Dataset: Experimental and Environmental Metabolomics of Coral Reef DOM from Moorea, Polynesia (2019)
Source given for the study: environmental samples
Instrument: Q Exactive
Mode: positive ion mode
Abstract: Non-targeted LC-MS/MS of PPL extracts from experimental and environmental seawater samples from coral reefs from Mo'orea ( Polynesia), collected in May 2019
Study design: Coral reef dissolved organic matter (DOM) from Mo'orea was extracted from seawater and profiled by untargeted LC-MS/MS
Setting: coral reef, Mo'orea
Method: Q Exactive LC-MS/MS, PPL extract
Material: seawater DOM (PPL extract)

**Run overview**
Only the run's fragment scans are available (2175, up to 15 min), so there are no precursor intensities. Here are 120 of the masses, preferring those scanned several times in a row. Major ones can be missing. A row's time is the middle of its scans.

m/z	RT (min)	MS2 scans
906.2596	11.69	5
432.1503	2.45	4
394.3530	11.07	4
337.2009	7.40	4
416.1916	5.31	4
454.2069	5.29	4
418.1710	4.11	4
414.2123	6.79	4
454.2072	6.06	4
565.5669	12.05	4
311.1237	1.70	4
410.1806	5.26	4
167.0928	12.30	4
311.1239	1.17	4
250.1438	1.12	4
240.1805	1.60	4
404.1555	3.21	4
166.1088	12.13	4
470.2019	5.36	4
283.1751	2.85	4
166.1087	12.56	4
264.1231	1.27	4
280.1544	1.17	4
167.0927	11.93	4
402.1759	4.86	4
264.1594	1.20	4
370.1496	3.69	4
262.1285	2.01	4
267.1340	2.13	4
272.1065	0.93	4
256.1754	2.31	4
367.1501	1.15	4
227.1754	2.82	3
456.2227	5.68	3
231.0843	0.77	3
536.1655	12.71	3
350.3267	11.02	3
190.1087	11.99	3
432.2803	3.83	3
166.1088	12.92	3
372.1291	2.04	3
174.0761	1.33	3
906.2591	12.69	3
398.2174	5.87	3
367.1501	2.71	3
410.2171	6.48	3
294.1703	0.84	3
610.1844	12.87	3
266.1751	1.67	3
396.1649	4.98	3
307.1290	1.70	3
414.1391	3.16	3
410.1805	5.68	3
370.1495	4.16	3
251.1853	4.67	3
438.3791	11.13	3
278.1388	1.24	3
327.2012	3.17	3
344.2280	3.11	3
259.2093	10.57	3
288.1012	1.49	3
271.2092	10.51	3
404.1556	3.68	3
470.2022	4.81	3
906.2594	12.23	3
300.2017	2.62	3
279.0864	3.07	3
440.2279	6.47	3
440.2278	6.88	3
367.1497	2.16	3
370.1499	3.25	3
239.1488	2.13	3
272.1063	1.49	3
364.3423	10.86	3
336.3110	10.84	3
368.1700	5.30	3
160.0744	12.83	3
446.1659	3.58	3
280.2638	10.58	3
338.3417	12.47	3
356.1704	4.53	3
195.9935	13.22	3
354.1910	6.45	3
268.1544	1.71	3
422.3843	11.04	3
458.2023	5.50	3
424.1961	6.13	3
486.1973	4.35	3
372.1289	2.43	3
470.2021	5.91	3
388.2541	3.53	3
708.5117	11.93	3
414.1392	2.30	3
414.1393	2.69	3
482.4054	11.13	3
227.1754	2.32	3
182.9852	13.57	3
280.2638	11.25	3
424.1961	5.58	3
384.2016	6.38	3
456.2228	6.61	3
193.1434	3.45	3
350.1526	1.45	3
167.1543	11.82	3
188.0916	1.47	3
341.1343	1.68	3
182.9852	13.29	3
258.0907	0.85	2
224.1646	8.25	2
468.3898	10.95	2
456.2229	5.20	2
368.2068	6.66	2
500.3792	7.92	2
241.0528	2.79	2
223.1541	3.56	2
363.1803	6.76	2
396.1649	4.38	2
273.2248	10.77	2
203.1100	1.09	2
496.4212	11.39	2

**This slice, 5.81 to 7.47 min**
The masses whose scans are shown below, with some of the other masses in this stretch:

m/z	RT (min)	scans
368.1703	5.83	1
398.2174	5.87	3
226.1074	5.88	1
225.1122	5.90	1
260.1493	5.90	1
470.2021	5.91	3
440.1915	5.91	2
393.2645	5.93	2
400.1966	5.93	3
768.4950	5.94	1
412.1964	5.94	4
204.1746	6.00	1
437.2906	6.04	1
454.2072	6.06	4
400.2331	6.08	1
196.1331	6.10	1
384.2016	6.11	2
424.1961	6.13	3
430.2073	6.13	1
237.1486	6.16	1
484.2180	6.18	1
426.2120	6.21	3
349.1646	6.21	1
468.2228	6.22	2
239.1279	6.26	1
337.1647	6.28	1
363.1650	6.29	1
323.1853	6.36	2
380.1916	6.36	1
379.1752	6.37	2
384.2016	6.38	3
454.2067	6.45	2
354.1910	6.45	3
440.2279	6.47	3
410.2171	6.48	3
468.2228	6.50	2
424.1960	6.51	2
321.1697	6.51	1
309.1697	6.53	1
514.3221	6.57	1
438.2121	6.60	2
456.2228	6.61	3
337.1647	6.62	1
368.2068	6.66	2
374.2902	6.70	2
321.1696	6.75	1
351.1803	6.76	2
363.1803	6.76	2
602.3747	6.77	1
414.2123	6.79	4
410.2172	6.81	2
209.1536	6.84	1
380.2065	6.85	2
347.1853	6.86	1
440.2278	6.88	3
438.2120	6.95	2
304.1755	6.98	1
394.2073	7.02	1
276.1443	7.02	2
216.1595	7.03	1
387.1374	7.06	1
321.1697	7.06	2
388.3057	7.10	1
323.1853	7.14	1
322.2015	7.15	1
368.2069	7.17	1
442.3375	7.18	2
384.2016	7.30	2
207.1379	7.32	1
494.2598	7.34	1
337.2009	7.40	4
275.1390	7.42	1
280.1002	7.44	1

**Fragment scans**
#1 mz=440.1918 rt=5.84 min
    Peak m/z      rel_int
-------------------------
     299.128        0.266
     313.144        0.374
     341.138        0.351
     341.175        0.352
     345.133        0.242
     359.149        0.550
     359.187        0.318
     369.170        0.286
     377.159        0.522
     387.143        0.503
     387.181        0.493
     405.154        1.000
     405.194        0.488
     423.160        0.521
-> Likely formula C21H26O9 ([M+NH4]+, ion C21H30NO9+). Estimated probability 0.97.
Peaks: m/z 405.154 C21H25O8+ loss of H2O + NH3; m/z 387.143 C21H23O7+ loss of 2 H2O + NH3; m/z 377.159 C20H25O7+ loss of CH5NO2; m/z 359.149 C20H23O6+; m/z 345.133 C19H21O6+; m/z 341.138 C20H21O5+; m/z 313.144 C19H21O4+; m/z 299.128 C18H19O4+

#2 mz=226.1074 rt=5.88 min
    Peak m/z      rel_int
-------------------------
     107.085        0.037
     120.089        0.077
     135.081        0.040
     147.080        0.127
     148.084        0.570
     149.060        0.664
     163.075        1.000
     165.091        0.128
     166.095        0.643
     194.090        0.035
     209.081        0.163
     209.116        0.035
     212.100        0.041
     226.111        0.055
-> Ion formula C11H16NO4+; adduct and structure open. Estimated probability 1.00.
Peaks: m/z 209.081 C11H13O4+ loss of NH3; m/z 165.091 C10H13O2+ loss of CH3NO2; m/z 163.075 C10H11O2+ loss of CH5NO2; m/z 149.060 C9H9O2+ loss of C2H7NO2; m/z 147.080 C10H11O+ loss of CH5NO3; m/z 135.081 C9H11O+ loss of C2H5NO3

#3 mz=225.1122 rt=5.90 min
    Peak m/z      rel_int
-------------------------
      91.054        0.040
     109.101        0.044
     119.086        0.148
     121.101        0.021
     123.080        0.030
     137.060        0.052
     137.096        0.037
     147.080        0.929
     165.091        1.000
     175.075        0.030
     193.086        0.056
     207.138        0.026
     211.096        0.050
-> Ion formula C12H17O4+; adduct and structure open. Estimated probability 1.00.
Peaks: m/z 211.096 C11H15O4+ loss of CH2; m/z 193.086 C11H13O3+ loss of CH4O; m/z 165.091 C10H13O2+ loss of C2H4O2; m/z 147.080 C10H11O+ loss of C2H6O3; m/z 137.060 C8H9O2+ loss of C4H8O2; m/z 119.086 C9H11+ loss of C3H6O4; m/z 109.101 C8H13+ loss of C4H4O4; m/z 91.054 C7H7+ loss of C5H10O4

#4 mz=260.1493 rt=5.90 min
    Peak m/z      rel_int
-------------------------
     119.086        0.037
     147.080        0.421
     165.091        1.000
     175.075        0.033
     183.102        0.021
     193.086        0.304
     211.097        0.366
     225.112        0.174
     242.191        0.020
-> Ion formula C12H22NO5+; adduct and structure open. Estimated probability 1.00.
Peaks: m/z 225.112 C12H17O4+ loss of H2O + NH3; m/z 211.097 C11H15O4+; m/z 193.086 C11H13O3+; m/z 165.091 C10H13O2+; m/z 147.080 C10H11O+

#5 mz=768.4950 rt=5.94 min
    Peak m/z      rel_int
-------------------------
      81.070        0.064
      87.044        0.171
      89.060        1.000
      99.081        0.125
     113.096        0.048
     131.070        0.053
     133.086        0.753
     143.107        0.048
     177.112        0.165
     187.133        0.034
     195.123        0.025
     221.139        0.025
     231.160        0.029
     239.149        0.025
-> Likely formula C34H70O17 ([M+NH4]+, ion C34H74NO17+). Estimated probability 0.92.
Peaks: m/z 177.112 C8H17O4+; m/z 143.107 C8H15O2+; m/z 133.086 C6H13O3+; m/z 131.070 C6H11O3+; m/z 113.096 C7H13O+; m/z 99.081 C6H11O+; m/z 89.060 C4H9O2+; m/z 87.044 C4H7O2+; m/z 81.070 C6H9+
Structure candidates for C34H70O17 [M+NH4]+, most likely first: CCC(CO)(COCCOCCOCCOCCOCCOCCOCCO)COCCOCCOCCOCCOCCOCCOCCO (in silico) (0.07); CCC(COCCOCCOCCOCCO)(COCCOCCOCCOCCOCCO)COCCOCCOCCOCCOCCO (in silico) (0.04); other (0.89)

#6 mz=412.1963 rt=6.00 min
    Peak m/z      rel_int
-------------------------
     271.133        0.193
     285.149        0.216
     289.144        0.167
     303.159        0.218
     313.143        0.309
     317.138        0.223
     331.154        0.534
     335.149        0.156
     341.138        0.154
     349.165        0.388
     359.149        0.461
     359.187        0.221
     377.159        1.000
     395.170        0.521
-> Likely formula C20H26O8 ([M+NH4]+, ion C20H30NO8+). Estimated probability 0.99.
Peaks: m/z 395.170 C20H27O8+ loss of NH3; m/z 377.159 C20H25O7+ loss of H2O + NH3; m/z 359.149 C20H23O6+ loss of 2 H2O + NH3; m/z 349.165 C19H25O6+ loss of CH5NO2; m/z 341.138 C20H21O5+; m/z 335.149 C18H23O6+ loss of C2H7NO2; m/z 331.154 C19H23O5+; m/z 317.138 C18H21O5+; m/z 313.143 C19H21O4+; m/z 303.159 C18H23O4+ loss of C2H7NO4; m/z 289.144 C17H21O4+ loss of C3H9NO4; m/z 285.149 C18H21O3+; m/z 271.133 C17H19O3+

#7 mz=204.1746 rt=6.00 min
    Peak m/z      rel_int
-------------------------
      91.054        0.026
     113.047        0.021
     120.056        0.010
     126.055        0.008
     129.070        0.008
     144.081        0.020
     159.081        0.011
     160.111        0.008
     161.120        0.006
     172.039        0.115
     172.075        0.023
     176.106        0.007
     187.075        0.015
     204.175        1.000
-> Best ion formula, uncertain: C14H22N+. This ion alone may not settle the call.

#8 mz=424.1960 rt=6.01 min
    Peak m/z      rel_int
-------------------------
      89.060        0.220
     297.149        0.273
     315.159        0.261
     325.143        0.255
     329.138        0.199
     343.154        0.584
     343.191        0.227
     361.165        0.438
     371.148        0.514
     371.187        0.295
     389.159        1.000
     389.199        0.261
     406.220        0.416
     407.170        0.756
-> Likely formula C21H26O8 ([M+NH4]+, ion C21H30NO8+). Estimated probability 0.92.
Peaks: m/z 407.170 C21H27O8+ loss of NH3; m/z 389.159 C21H25O7+ loss of H2O + NH3; m/z 371.148 C21H23O6+ loss of 2 H2O + NH3; m/z 361.165 C20H25O6+ loss of CH5NO2; m/z 343.154 C20H23O5+; m/z 329.138 C19H21O5+; m/z 325.143 C20H21O4+; m/z 315.159 C19H23O4+ loss of C2H7NO4; m/z 297.149 C19H21O3+; m/z 89.060 C4H9O2+

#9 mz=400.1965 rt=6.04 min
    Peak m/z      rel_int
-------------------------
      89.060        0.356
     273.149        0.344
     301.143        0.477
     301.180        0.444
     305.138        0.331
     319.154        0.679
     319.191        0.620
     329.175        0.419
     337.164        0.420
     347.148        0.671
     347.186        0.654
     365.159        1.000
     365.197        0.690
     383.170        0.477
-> Likely formula C19H26O8 ([M+NH4]+, ion C19H30NO8+). Estimated probability 0.98.
Peaks: m/z 383.170 C19H27O8+ loss of NH3; m/z 365.159 C19H25O7+ loss of H2O + NH3; m/z 347.148 C19H23O6+ loss of 2 H2O + NH3; m/z 337.164 C18H25O6+ loss of CH5NO2; m/z 319.154 C18H23O5+; m/z 305.138 C17H21O5+; m/z 301.143 C18H21O4+; m/z 273.149 C17H21O3+; m/z 89.060 C4H9O2+

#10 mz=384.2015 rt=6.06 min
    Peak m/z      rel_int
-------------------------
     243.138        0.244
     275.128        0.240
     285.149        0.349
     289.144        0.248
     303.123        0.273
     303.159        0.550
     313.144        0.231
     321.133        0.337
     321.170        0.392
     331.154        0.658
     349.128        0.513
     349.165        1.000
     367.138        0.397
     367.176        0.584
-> Likely formula C19H26O7 ([M+NH4]+, ion C19H30NO7+). Estimated probability 0.99.
Peaks: m/z 367.176 C19H27O7+ loss of NH3; m/z 349.165 C19H25O6+ loss of H2O + NH3; m/z 331.154 C19H23O5+ loss of 2 H2O + NH3; m/z 321.170 C18H25O5+ loss of CH5NO2; m/z 321.133 C17H21O6+; m/z 313.144 C19H21O4+; m/z 303.159 C18H23O4+; m/z 303.123 C17H19O5+; m/z 289.144 C17H21O4+; m/z 285.149 C18H21O3+; m/z 275.128 C16H19O4+; m/z 243.138 C16H19O2+

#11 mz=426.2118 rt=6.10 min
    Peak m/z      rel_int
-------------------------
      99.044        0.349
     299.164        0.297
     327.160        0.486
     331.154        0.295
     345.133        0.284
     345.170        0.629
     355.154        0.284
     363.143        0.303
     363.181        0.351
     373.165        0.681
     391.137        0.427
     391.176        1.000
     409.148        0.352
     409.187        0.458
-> Likely formula C21H28O8 ([M+NH4]+, ion C21H32NO8+). Estimated probability 0.97.
Peaks: m/z 409.187 C21H29O8+ loss of NH3; m/z 391.176 C21H27O7+ loss of H2O + NH3; m/z 373.165 C21H25O6+ loss of 2 H2O + NH3; m/z 363.181 C20H27O6+ loss of CH5NO2; m/z 363.143 C19H23O7+; m/z 355.154 C21H23O5+; m/z 345.170 C20H25O5+; m/z 345.133 C19H21O6+; m/z 331.154 C19H23O5+; m/z 327.160 C20H23O4+; m/z 299.164 C19H23O3+; m/z 99.044 C5H7O2+

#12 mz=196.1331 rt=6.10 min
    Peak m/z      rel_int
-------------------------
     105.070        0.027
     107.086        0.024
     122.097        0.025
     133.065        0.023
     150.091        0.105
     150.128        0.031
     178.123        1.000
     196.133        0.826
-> Ion formula C11H18NO2+; adduct and structure open. Estimated probability 1.00.
Peaks: m/z 196.133 precursor; m/z 178.123 C11H16NO+ loss of H2O; m/z 150.091 C9H12NO+ loss of C2H6O

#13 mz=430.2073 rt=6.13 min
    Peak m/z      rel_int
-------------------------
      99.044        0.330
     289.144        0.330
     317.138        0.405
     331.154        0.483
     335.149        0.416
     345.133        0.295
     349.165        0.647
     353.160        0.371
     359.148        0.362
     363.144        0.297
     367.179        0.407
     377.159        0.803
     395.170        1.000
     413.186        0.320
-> Likely formula C20H28O9 ([M+NH4]+, ion C20H32NO9+). Estimated probability 0.97.
Peaks: m/z 395.170 C20H27O8+ loss of H2O + NH3; m/z 377.159 C20H25O7+ loss of 2 H2O + NH3; m/z 363.144 C19H23O7+; m/z 359.148 C20H23O6+; m/z 353.160 C18H25O7+ loss of C2H7NO2; m/z 349.165 C19H25O6+; m/z 345.133 C19H21O6+; m/z 335.149 C18H23O6+; m/z 331.154 C19H23O5+; m/z 317.138 C18H21O5+; m/z 289.144 C17H21O4+; m/z 99.044 C5H7O2+

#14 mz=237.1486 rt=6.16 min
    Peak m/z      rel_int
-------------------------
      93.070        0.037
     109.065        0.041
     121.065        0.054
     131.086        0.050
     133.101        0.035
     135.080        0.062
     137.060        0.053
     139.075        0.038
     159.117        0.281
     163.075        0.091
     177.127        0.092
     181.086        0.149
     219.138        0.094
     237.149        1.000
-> Likely formula C14H20O3 ([M+H]+, ion C14H21O3+). Estimated probability 0.90.
Peaks: m/z 237.149 precursor; m/z 219.138 C14H19O2+ loss of H2O; m/z 181.086 C10H13O3+ loss of C4H8; m/z 177.127 C12H17O+ loss of C2H4O2; m/z 163.075 C10H11O2+ loss of C4H10O; m/z 159.117 C12H15+ loss of C2H6O3; m/z 139.075 C8H11O2+ loss of C6H10O; m/z 137.060 C8H9O2+ loss of C6H12O; m/z 135.080 C9H11O+ loss of C5H10O2; m/z 133.101 C10H13+ loss of C4H8O3; m/z 131.086 C10H11+ loss of C4H10O3; m/z 121.065 C8H9O+ loss of C6H12O2; m/z 109.065 C7H9O+ loss of C7H12O2; m/z 93.070 C7H9+ loss of C7H12O3

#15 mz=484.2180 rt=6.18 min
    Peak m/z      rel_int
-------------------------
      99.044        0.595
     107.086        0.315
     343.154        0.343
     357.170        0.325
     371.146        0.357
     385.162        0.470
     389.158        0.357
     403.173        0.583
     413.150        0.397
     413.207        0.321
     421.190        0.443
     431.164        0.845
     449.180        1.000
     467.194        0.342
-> Ion formula C23H34NO10+; adduct and structure open. Estimated probability 1.00.
Peaks: m/z 449.180 C23H29O9+ loss of H2O + NH3; m/z 357.170 C21H25O5+; m/z 343.154 C20H23O5+; m/z 107.086 C8H11+; m/z 99.044 C5H7O2+

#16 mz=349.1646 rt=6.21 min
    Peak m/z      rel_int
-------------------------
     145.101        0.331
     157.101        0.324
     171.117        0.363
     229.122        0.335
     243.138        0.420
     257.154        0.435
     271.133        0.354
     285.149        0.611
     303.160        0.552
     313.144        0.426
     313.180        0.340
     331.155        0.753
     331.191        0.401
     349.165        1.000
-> Ion formula C19H25O6+; adduct and structure open. Estimated probability 1.00.
Peaks: m/z 349.165 precursor; m/z 331.155 C19H23O5+ loss of H2O; m/z 313.144 C19H21O4+ loss of 2 H2O; m/z 303.160 C18H23O4+ loss of CH2O2; m/z 285.149 C18H21O3+ loss of CH2O2 + H2O; m/z 271.133 C17H19O3+ loss of C2H6O3; m/z 257.154 C17H21O2+ loss of C2H4O4; m/z 243.138 C16H19O2+ loss of C3H6O4; m/z 229.122 C15H17O2+ loss of C4H8O4; m/z 171.117 C13H15+ loss of C6H10O6; m/z 157.101 C12H13+ loss of C7H12O6; m/z 145.101 C11H13+

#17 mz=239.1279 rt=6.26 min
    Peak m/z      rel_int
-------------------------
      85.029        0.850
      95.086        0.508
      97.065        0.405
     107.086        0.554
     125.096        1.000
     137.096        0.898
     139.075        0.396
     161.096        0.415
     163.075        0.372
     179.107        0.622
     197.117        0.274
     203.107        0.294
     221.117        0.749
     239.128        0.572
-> Likely formula C13H18O4 ([M+H]+, ion C13H19O4+). Estimated probability 0.96.
Peaks: m/z 239.128 precursor; m/z 221.117 C13H17O3+ loss of H2O; m/z 203.107 C13H15O2+ loss of 2 H2O; m/z 197.117 C11H17O3+ loss of C2H2O; m/z 179.107 C11H15O2+ loss of C2H4O2; m/z 163.075 C10H11O2+ loss of C3H8O2; m/z 161.096 C11H13O+ loss of C2H6O3; m/z 139.075 C8H11O2+ loss of C5H8O2; m/z 137.096 C9H13O+ loss of C4H6O3; m/z 125.096 C8H13O+ loss of C5H6O3; m/z 107.086 C8H11+ loss of C5H8O4; m/z 97.065 C6H9O+ loss of C7H10O3; m/z 95.086 C7H11+ loss of C6H8O4; m/z 85.029 C4H5O2+ loss of C9H14O2

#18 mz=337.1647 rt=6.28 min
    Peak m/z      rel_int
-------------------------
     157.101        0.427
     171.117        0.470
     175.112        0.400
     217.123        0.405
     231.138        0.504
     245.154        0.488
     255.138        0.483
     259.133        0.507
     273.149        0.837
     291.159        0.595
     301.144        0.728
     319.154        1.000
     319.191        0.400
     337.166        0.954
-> Ion formula C18H25O6+; adduct and structure open. Estimated probability 1.00.
Peaks: m/z 337.166 precursor; m/z 319.154 C18H23O5+ loss of H2O; m/z 301.144 C18H21O4+ loss of 2 H2O; m/z 291.159 C17H23O4+ loss of CH2O2; m/z 273.149 C17H21O3+ loss of CH2O2 + H2O; m/z 259.133 C16H19O3+ loss of C2H6O3; m/z 255.138 C17H19O2+; m/z 245.154 C16H21O2+ loss of C2H4O4; m/z 231.138 C15H19O2+ loss of C3H6O4; m/z 217.123 C14H17O2+ loss of C4H8O4; m/z 175.112 C12H15O+ loss of C6H10O5; m/z 171.117 C13H15+ loss of C5H10O6; m/z 157.101 C12H13+ loss of C6H12O6

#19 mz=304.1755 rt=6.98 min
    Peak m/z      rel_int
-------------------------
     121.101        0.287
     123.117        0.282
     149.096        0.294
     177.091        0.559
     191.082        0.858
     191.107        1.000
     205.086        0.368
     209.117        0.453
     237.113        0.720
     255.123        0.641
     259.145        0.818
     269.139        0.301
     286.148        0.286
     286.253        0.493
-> Likely formula C14H22O6 ([M+NH4]+, ion C14H26NO6+). Estimated probability 0.96.
Peaks: m/z 269.139 C14H21O5+ loss of H2O + NH3; m/z 255.123 C13H19O5+; m/z 237.113 C13H17O4+; m/z 209.117 C12H17O3+; m/z 205.086 C12H13O3+; m/z 191.107 C12H15O2+; m/z 177.091 C11H13O2+; m/z 149.096 C10H13O+; m/z 123.117 C9H15+ loss of C5H11NO6; m/z 121.101 C9H13+ loss of C5H13NO6

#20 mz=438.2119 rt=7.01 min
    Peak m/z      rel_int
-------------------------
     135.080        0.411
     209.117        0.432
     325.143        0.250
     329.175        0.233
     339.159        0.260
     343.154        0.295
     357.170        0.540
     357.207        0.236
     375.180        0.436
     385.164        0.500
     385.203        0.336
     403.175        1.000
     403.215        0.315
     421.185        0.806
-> Likely formula C22H28O8 ([M+NH4]+, ion C22H32NO8+). Estimated probability 0.97.
Peaks: m/z 421.185 C22H29O8+ loss of NH3; m/z 403.175 C22H27O7+ loss of H2O + NH3; m/z 385.164 C22H25O6+ loss of 2 H2O + NH3; m/z 375.180 C21H27O6+ loss of CH5NO2; m/z 357.170 C21H25O5+; m/z 343.154 C20H23O5+; m/z 339.159 C21H23O4+; m/z 329.175 C20H25O4+ loss of C2H7NO4; m/z 325.143 C20H21O4+; m/z 209.117 C12H17O3+; m/z 135.080 C9H11O+

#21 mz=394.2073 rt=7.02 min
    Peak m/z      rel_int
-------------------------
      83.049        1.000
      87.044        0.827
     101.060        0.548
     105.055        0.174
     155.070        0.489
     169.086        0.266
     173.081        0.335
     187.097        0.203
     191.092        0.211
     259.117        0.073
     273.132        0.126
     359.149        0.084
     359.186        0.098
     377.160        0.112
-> Likely formula C17H28O9 ([M+NH4]+, ion C17H32NO9+). Estimated probability 0.99.
Peaks: m/z 259.117 C12H19O6+ loss of C5H13NO3; m/z 191.092 C8H15O5+; m/z 187.097 C9H15O4+; m/z 173.081 C8H13O4+; m/z 169.086 C9H13O3+; m/z 155.070 C8H11O3+; m/z 105.055 C4H9O3+; m/z 101.060 C5H9O2+; m/z 87.044 C4H7O2+; m/z 83.049 C5H7O+
Structure candidates for C17H28O9 [M+NH4]+, most likely first: CCC(O)CC(=O)OC(C)CC(=O)OC(C)CC(=O)OC(C)CC(=O)O (in silico) (0.09); COC(=O)CC(C)OC(=O)CC(C)OC(=O)CC(C)OC(=O)CC(C)O (in silico) (0.03); other (0.88)

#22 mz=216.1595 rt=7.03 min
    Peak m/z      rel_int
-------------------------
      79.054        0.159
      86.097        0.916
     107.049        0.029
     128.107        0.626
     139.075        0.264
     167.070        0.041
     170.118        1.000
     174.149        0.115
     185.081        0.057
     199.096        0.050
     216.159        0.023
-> Ethyl 3-(N-butylacetamido)propionate, CCCCN(CCC(=O)OCC)C(C)=O; C11H21NO3, [M+H]+. No standard was run. Estimated probability 0.94.
Peaks: m/z 216.159 precursor; m/z 174.149 C9H20NO2+ loss of C2H2O; m/z 170.118 C9H16NO2+ loss of C2H6O; m/z 139.075 C8H11O2+; m/z 128.107 C7H14NO+ loss of C4H8O2; m/z 86.097 C5H12N+ loss of C6H10O3; m/z 79.054 C6H7+
Structure candidates for C11H21NO3 [M+H]+, most likely first: Ethyl 3-(N-butylacetamido)propionate, CCCCN(CCC(=O)OCC)C(C)=O (0.94); other (0.06)

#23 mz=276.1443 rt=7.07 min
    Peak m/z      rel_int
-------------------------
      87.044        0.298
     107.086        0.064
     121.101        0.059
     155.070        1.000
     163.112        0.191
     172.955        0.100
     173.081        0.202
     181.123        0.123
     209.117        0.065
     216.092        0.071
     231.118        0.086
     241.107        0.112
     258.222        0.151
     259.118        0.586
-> Ion formula C12H22NO6+; adduct and structure open. Estimated probability 0.99.
Peaks: m/z 259.118 C12H19O6+ loss of NH3; m/z 241.107 C12H17O5+ loss of H2O + NH3; m/z 181.123 C11H17O2+ loss of CH5NO4; m/z 173.081 C8H13O4+ loss of C4H9NO2; m/z 163.112 C11H15O+; m/z 155.070 C8H11O3+ loss of C4H11NO3; m/z 121.101 C9H13+ loss of C3H9NO6; m/z 107.086 C8H11+ loss of C4H11NO6; m/z 87.044 C4H7O2+ loss of C8H15NO4

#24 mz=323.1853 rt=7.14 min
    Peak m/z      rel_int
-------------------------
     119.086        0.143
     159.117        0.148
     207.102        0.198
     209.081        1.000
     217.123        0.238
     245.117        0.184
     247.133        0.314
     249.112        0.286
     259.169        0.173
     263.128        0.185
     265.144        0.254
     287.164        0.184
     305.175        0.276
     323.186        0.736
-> Likely formula C18H26O5 ([M+H]+, ion C18H27O5+). Estimated probability 0.89.
Peaks: m/z 323.186 precursor; m/z 305.175 C18H25O4+ loss of H2O; m/z 287.164 C18H23O3+ loss of 2 H2O; m/z 265.144 C15H21O4+ loss of C3H6O; m/z 263.128 C15H19O4+ loss of C3H8O; m/z 259.169 C17H23O2+ loss of CH2O2 + H2O; m/z 249.112 C14H17O4+ loss of C4H10O; m/z 247.133 C15H19O3+ loss of C3H8O2; m/z 245.117 C15H17O3+; m/z 217.123 C14H17O2+ loss of C4H10O3; m/z 209.081 C11H13O4+ loss of C7H14O; m/z 207.102 C12H15O3+ loss of C6H12O2; m/z 159.117 C12H15+ loss of C6H12O5; m/z 119.086 C9H11+

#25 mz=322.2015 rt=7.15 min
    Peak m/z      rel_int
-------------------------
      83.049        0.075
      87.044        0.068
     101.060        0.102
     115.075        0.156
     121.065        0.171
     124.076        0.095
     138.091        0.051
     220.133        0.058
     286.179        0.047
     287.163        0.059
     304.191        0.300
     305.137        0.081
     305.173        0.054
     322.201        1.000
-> Ion formula C18H28NO4+; adduct and structure open. Estimated probability 0.99.
Peaks: m/z 322.201 precursor; m/z 304.191 C18H26NO3+ loss of H2O; m/z 286.179 C18H24NO2+ loss of 2 H2O; m/z 220.133 C13H18NO2+ loss of C5H10O2; m/z 138.091 C8H12NO+ loss of C10H16O3; m/z 124.076 C7H10NO+ loss of C11H18O3; m/z 121.065 C8H9O+; m/z 115.075 C6H11O2+; m/z 101.060 C5H9O2+; m/z 87.044 C4H7O2+; m/z 83.049 C5H7O+

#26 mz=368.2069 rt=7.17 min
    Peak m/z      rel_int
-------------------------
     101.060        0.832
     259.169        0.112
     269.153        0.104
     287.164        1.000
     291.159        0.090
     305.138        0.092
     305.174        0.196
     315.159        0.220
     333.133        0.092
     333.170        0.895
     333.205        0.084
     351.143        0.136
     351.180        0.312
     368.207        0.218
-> Likely formula C19H26O6 ([M+NH4]+, ion C19H30NO6+). Estimated probability 0.98.
Peaks: m/z 368.207 precursor; m/z 351.180 C19H27O6+ loss of NH3; m/z 333.170 C19H25O5+ loss of H2O + NH3; m/z 315.159 C19H23O4+ loss of 2 H2O + NH3; m/z 305.174 C18H25O4+ loss of CH5NO2; m/z 305.138 C17H21O5+; m/z 291.159 C17H23O4+ loss of C2H7NO2; m/z 287.164 C18H23O3+; m/z 269.153 C18H21O2+; m/z 259.169 C17H23O2+ loss of C2H7NO4; m/z 101.060 C5H9O2+

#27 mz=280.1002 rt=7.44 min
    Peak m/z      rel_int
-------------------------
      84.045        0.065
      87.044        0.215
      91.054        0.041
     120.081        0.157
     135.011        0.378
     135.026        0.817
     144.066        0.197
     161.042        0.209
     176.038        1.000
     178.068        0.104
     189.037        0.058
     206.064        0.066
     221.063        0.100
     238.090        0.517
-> Likely formula C14H17NO3S ([M+H]+, ion C14H18NO3S+). Estimated probability 0.96.
Peaks: m/z 238.090 C12H16NO2S+ loss of C2H2O; m/z 221.063 C12H13O2S+ loss of C2H5NO; m/z 206.064 C11H12NOS+ loss of C3H6O2; m/z 189.037 C11H9OS+ loss of C3H9NO2; m/z 178.068 C10H12NS+ loss of C4H6O3; m/z 176.038 C6H10NO3S+ loss of C8H8; m/z 161.042 C10H9S+ loss of C4H9NO3; m/z 144.066 C6H10NO3+ loss of C8H8S; m/z 135.026 C8H7S+ loss of C6H11NO3; m/z 135.011 C4H7O3S+ loss of C10H11N; m/z 120.081 C8H10N+ loss of C6H8O3S; m/z 91.054 C7H7+ loss of C7H11NO3S; m/z 87.044 C4H7O2+ loss of C10H11NOS; m/z 84.045 C4H6NO+ loss of C10H12O2S

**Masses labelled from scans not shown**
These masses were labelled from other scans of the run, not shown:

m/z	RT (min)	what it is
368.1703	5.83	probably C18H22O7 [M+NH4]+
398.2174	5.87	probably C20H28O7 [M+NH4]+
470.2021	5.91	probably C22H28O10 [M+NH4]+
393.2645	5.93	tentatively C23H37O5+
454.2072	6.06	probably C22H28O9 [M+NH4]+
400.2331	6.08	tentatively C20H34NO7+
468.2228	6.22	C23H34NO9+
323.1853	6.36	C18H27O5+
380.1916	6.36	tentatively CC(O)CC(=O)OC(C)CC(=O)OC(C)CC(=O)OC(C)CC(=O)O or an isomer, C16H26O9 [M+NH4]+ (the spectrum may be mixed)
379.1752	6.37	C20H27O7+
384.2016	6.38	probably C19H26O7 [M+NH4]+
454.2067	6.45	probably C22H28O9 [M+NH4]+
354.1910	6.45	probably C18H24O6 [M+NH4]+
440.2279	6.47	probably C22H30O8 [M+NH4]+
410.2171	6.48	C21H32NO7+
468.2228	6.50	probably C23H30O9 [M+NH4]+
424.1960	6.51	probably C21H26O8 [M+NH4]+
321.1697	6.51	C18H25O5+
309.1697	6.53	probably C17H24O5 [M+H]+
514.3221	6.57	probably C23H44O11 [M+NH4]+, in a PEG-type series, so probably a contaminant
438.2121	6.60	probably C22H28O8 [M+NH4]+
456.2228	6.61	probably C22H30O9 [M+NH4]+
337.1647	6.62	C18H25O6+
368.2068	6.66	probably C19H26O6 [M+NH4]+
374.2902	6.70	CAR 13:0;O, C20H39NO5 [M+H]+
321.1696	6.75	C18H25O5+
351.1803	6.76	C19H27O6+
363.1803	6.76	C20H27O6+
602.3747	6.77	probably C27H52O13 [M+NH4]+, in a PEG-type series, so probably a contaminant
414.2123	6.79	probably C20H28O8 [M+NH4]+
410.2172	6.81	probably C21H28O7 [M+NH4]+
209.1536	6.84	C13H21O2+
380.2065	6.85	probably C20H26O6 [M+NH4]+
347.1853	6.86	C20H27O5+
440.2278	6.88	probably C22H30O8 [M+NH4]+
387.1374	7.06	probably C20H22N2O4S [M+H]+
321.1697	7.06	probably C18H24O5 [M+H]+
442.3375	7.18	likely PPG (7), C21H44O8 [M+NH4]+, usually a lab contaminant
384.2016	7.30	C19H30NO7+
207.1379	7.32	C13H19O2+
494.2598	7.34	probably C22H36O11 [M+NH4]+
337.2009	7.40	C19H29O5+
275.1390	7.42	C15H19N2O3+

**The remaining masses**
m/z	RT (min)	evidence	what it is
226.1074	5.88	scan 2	C11H16NO4+
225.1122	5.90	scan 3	C12H17O4+
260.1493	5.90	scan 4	C12H22NO5+
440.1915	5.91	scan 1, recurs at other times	probably C21H26O9 [M+NH4]+ (perhaps background, or a peak's tail)
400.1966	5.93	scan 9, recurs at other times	probably C19H26O8 [M+NH4]+ (perhaps background, or a peak's tail)
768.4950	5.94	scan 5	probably C34H70O17 [M+NH4]+, in a PEG-type series, so probably a contaminant
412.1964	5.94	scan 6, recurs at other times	probably C20H26O8 [M+NH4]+ (perhaps background, or a peak's tail)
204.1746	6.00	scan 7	tentatively C14H22N+
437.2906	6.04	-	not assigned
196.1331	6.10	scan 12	C11H18NO2+
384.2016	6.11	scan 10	probably C19H26O7 [M+NH4]+
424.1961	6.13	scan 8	probably C21H26O8 [M+NH4]+
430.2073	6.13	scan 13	probably C20H28O9 [M+NH4]+
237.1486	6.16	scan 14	probably C14H20O3 [M+H]+
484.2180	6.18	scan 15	C23H34NO10+
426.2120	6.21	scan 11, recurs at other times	probably C21H28O8 [M+NH4]+ (perhaps background, or a peak's tail)
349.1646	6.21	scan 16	C19H25O6+
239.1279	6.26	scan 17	probably C13H18O4 [M+H]+
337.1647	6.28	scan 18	C18H25O6+
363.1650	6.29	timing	probably [M+H]+ of the molecule that gives 380.1916 (C16H26O9)
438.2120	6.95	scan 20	probably C22H28O8 [M+NH4]+
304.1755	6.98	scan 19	probably C14H22O6 [M+NH4]+
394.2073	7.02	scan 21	probably C17H28O9 [M+NH4]+
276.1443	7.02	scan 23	C12H22NO6+
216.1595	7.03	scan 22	Ethyl 3-(N-butylacetamido)propionate, C11H21NO3 [M+H]+
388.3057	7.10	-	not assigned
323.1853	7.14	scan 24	probably C18H26O5 [M+H]+
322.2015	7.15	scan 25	C18H28NO4+
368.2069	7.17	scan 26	probably C19H26O6 [M+NH4]+
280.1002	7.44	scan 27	probably C14H17NO3S [M+H]+

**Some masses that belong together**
- At 6.36 min, 2 masses probably come from one molecule, tentatively CC(O)CC(=O)OC(C)CC(=O)OC(C)CC(=O)OC(C)CC(=O)O or an isomer (C16H26O9): 380.1916 [M+NH4]+ and 363.1650 [M+H]+.